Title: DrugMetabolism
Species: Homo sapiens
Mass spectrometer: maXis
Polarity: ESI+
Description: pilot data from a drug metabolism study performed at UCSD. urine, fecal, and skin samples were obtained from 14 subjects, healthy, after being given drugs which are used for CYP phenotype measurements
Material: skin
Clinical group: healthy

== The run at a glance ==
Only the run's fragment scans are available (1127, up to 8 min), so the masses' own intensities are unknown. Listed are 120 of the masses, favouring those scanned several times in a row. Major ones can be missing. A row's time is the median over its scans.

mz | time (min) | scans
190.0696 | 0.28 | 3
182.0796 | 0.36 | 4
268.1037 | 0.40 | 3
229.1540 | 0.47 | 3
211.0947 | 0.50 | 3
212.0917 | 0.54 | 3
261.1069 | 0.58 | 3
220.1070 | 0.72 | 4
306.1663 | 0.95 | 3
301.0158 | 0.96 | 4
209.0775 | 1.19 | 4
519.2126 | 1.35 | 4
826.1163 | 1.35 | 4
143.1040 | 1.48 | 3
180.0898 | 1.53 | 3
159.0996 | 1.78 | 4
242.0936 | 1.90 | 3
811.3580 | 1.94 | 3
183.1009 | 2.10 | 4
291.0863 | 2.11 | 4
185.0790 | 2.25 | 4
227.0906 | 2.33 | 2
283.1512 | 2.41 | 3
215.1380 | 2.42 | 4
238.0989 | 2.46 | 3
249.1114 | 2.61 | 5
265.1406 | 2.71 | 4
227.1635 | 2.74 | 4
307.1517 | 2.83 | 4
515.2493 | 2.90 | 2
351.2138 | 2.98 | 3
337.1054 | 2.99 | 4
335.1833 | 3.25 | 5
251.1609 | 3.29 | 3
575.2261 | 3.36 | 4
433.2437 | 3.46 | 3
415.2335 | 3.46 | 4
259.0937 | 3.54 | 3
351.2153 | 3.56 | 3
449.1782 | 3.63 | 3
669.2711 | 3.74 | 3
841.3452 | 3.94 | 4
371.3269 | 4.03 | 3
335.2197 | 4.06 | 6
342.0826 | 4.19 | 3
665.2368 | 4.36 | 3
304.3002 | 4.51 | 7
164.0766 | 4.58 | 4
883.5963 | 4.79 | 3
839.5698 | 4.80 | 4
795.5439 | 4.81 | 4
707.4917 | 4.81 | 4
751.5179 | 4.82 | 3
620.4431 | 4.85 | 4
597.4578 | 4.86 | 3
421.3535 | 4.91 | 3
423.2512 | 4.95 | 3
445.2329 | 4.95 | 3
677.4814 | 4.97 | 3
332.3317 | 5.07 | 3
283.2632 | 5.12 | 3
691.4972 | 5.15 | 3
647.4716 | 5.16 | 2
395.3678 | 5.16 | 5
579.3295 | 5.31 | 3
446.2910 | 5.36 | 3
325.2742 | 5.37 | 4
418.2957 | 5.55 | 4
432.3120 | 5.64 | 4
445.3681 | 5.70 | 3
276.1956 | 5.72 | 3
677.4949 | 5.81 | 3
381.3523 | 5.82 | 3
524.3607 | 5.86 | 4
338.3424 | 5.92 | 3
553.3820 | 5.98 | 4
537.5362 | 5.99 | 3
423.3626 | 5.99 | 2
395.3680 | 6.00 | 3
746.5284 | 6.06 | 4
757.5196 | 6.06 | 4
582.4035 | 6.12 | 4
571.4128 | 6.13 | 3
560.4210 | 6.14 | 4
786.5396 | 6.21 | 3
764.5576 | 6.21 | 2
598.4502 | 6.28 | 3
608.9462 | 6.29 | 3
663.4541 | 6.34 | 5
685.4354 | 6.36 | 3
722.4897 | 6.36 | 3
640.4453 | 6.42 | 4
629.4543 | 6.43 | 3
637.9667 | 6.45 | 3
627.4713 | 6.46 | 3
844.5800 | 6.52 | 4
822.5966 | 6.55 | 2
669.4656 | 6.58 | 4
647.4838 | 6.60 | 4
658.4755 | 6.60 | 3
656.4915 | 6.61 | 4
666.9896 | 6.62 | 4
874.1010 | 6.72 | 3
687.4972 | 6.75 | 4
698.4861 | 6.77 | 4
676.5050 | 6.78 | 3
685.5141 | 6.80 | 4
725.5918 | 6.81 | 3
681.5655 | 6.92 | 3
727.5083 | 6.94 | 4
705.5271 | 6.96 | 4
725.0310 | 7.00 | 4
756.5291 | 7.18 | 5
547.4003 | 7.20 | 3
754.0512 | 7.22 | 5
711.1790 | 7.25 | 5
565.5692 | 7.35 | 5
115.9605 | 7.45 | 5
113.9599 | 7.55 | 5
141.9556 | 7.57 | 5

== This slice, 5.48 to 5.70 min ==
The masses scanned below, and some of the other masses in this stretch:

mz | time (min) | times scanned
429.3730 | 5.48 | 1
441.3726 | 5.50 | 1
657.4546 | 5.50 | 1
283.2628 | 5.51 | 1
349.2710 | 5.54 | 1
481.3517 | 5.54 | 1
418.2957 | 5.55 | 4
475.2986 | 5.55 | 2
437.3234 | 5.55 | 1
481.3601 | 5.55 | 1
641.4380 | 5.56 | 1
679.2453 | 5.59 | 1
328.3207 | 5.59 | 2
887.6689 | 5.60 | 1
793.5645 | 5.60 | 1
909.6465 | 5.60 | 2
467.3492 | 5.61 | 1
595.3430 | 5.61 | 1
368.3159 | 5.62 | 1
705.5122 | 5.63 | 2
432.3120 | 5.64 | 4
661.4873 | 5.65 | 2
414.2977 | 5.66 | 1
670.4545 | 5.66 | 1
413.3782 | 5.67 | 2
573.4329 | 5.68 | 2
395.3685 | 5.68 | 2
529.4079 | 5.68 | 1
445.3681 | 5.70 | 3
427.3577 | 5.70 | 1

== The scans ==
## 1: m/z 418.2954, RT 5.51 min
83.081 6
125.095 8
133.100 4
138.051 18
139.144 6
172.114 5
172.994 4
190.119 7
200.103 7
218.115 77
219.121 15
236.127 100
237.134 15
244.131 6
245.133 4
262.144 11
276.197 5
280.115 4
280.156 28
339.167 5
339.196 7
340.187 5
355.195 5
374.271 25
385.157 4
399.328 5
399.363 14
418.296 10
Best ion formula, uncertain: C25H40NO4+. (p = 0.53).
Assigned peaks:
418.296 C25H40NO4+ (precursor)
374.271 C23H36NO3+ (C2H4O lost)
276.197 C17H26NO2+
262.144 C15H20NO3+
244.131 C15H18NO2+
236.127 C13H18NO3+
218.115 C13H16NO2+
133.100 C10H13+
125.095 C8H13O+

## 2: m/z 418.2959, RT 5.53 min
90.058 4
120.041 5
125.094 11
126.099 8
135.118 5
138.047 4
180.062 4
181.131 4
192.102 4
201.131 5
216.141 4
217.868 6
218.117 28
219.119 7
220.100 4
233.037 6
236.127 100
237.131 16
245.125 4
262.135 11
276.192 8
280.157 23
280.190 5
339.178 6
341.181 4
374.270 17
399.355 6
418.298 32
Best ion formula, uncertain: C25H40NO4+. (p = 0.55).
Assigned peaks:
374.270 C23H36NO3+ (C2H4O lost)
280.190 C16H26NO3+
276.192 C17H26NO2+
236.127 C13H18NO3+
218.117 C13H16NO2+
135.118 C10H15+
125.094 C8H13O+

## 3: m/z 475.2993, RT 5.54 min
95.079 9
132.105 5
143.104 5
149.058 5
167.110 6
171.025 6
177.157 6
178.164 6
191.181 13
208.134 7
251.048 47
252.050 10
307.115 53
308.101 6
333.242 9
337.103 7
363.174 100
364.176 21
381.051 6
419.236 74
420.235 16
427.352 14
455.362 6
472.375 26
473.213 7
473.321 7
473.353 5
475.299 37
Composition C28H44O4P+; not identified further. This scan alone may not settle the call.

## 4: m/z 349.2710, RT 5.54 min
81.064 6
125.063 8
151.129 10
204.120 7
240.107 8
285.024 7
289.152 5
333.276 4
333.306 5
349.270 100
Best ion formula, uncertain: C22H37O3+. This scan alone may not settle the call.

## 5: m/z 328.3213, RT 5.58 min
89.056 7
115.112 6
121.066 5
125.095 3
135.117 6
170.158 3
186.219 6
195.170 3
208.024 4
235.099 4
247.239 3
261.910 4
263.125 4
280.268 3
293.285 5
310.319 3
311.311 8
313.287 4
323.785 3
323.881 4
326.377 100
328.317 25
Best ion formula, uncertain: C20H42NO2+. Much of the strong signal is not assigned to this ion.

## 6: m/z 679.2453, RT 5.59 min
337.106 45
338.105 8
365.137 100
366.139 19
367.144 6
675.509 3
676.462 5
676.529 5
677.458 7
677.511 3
Ranked ion formulas (unconfirmed): C29H43O18+, score 0.42. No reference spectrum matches.

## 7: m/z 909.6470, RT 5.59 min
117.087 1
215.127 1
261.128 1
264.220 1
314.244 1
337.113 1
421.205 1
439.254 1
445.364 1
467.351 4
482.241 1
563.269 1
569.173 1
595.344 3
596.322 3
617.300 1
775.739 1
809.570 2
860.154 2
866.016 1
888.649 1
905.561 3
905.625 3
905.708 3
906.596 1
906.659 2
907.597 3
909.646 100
Best ion formula, uncertain: C46H94NaO15+. Another ion of the same compound would help confirm this.

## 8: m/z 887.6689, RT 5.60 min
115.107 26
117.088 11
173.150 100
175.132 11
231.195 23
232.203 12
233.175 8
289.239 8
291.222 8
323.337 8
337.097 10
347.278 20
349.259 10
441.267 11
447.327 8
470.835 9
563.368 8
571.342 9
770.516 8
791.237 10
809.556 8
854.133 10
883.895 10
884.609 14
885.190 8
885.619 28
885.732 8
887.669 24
Best ion formula, uncertain: C46H95O15+. This scan alone may not settle the call. Much of the strong signal is not assigned to this ion.

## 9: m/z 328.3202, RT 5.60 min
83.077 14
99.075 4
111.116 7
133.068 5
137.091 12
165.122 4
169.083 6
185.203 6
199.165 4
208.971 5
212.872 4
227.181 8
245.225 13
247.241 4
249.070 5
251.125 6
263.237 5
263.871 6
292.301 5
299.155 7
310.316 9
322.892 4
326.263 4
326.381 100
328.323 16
Best ion formula, uncertain: C20H42NO2+. Much of the strong signal is not assigned to this ion.

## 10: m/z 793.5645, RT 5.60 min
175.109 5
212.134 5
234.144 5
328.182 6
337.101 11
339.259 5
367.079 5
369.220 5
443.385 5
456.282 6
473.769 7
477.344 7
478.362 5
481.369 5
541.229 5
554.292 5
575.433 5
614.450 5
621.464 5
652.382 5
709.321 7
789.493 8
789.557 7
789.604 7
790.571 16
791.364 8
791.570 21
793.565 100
Composition C40H82NaO13+; not identified further. Another ion of the same compound would help confirm this.

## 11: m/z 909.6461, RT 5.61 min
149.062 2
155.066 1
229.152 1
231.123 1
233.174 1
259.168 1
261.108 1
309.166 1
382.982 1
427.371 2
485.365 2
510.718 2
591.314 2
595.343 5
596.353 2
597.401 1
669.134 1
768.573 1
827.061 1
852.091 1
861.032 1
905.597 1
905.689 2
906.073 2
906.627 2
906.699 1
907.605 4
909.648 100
Best ion formula, uncertain: C46H94NaO15+. Another ion of the same compound would help confirm this.

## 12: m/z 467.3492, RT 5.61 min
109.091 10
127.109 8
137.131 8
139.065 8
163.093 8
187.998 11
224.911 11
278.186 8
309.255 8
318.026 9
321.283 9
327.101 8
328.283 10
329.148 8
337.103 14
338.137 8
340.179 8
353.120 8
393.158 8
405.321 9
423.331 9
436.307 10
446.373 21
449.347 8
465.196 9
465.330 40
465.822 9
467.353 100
Best ion formula, uncertain: C31H47O3+. This scan alone may not settle the call.

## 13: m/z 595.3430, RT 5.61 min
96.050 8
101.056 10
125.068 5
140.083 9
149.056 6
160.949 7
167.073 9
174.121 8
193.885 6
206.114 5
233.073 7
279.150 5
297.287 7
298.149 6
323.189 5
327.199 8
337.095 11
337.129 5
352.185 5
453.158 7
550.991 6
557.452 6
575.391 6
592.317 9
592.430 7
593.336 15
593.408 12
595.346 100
Best ion formula, uncertain: C30H52NaO10+. Another ion of the same compound would help confirm this.

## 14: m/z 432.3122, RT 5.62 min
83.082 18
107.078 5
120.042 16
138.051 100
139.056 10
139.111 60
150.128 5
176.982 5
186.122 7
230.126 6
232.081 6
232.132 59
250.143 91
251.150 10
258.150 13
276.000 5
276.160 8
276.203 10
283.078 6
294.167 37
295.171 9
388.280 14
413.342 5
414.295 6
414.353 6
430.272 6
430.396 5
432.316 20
Best ion formula, uncertain: C26H42NO4+. This scan alone may not settle the call. (p = 0.78).
Assigned peaks:
414.295 C26H40NO3+ (H2O lost)
388.280 C24H38NO3+ (C2H4O lost)
294.167 C16H24NO4+
276.160 C16H22NO3+
258.150 C16H20NO2+
250.143 C14H20NO3+
232.132 C14H18NO2+
150.128 C10H16N+
139.111 C9H15O+

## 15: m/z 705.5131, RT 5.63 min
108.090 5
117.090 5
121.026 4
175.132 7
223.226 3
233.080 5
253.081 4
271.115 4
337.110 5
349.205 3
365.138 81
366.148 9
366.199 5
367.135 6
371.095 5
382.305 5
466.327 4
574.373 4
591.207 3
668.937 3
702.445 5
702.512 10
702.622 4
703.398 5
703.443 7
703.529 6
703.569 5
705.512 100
Best ion formula, uncertain: C36H74NaO11+. Another ion of the same compound would help confirm this.

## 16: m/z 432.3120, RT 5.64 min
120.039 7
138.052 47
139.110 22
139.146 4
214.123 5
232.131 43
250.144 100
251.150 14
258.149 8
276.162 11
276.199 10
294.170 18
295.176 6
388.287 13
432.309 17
Best ion formula, uncertain: C26H42NO4+. This scan alone may not settle the call. (p = 0.77).
Assigned peaks:
432.309 C26H42NO4+ (precursor)
388.287 C24H38NO3+ (C2H4O lost)
294.170 C16H24NO4+
258.149 C16H20NO2+
250.144 C14H20NO3+
232.131 C14H18NO2+
214.123 C14H16NO+
139.110 C9H15O+

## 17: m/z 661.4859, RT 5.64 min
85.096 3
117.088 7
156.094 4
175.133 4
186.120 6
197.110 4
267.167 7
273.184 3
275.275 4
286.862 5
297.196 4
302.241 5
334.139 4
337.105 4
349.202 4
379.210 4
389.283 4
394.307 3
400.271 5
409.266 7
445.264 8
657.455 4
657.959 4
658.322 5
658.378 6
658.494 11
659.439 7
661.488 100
Composition C34H70NaO10+; not identified further. Another ion of the same compound would help confirm this.

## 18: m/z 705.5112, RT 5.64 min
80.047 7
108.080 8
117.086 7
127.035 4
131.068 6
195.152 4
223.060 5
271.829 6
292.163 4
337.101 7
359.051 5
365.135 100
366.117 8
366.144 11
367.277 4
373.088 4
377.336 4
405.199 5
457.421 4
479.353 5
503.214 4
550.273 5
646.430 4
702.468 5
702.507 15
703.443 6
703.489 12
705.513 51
Best ion formula, uncertain: C36H74NaO11+. Another ion of the same compound would help confirm this.

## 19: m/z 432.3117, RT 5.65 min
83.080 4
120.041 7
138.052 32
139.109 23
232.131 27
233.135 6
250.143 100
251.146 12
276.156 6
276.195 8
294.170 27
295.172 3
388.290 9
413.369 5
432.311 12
Best ion formula, uncertain: C26H42NO4+. This scan alone may not settle the call. (p = 0.79).
Assigned peaks:
432.311 C26H42NO4+ (precursor)
294.170 C16H24NO4+
276.195 C17H26NO2+
276.156 C16H22NO3+
250.143 C14H20NO3+
232.131 C14H18NO2+

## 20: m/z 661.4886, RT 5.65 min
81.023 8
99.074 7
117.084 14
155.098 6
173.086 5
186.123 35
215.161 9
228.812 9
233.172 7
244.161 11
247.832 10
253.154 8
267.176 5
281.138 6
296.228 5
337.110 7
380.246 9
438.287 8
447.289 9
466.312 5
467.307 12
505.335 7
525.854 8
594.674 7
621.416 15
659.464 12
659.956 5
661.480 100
Composition C34H70NaO10+; not identified further. Another ion of the same compound would help confirm this.

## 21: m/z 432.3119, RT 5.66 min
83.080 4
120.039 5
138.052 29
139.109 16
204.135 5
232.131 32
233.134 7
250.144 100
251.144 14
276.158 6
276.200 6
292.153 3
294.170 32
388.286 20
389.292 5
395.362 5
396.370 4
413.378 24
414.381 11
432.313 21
Best ion formula, uncertain: C26H42NO4+. This scan alone may not settle the call. (p = 0.75).
Assigned peaks:
432.313 C26H42NO4+ (precursor)
388.286 C24H38NO3+ (C2H4O lost)
294.170 C16H24NO4+
276.158 C16H22NO3+
250.144 C14H20NO3+
232.131 C14H18NO2+
139.109 C9H15O+

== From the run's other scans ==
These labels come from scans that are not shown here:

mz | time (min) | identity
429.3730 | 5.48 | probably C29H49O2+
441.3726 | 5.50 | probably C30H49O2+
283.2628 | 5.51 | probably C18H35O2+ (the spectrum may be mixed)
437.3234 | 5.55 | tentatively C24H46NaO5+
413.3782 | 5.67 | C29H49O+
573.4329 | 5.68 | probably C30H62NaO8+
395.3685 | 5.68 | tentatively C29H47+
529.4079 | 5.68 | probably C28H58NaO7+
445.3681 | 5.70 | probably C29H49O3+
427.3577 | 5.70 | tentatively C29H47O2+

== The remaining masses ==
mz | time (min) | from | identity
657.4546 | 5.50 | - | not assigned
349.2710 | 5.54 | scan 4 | tentatively C22H37O3+
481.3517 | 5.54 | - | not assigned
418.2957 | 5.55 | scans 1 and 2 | tentatively C25H40NO4+
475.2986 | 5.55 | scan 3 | probably C28H44O4P+
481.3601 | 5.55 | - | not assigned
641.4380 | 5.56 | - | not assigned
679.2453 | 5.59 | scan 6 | not assigned
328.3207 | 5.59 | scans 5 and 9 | tentatively C20H42NO2+ (the spectrum may be mixed)
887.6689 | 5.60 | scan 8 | tentatively C46H95O15+ (the spectrum may be mixed)
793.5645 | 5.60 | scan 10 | probably C40H82NaO13+
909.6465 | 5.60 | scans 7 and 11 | tentatively C46H94NaO15+
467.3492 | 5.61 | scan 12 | tentatively C31H47O3+
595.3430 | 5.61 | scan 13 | tentatively C30H52NaO10+
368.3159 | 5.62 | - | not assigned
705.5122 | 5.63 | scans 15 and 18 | tentatively C36H74NaO11+
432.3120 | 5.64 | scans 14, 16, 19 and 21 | tentatively C26H42NO4+
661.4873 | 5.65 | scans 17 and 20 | probably C34H70NaO10+
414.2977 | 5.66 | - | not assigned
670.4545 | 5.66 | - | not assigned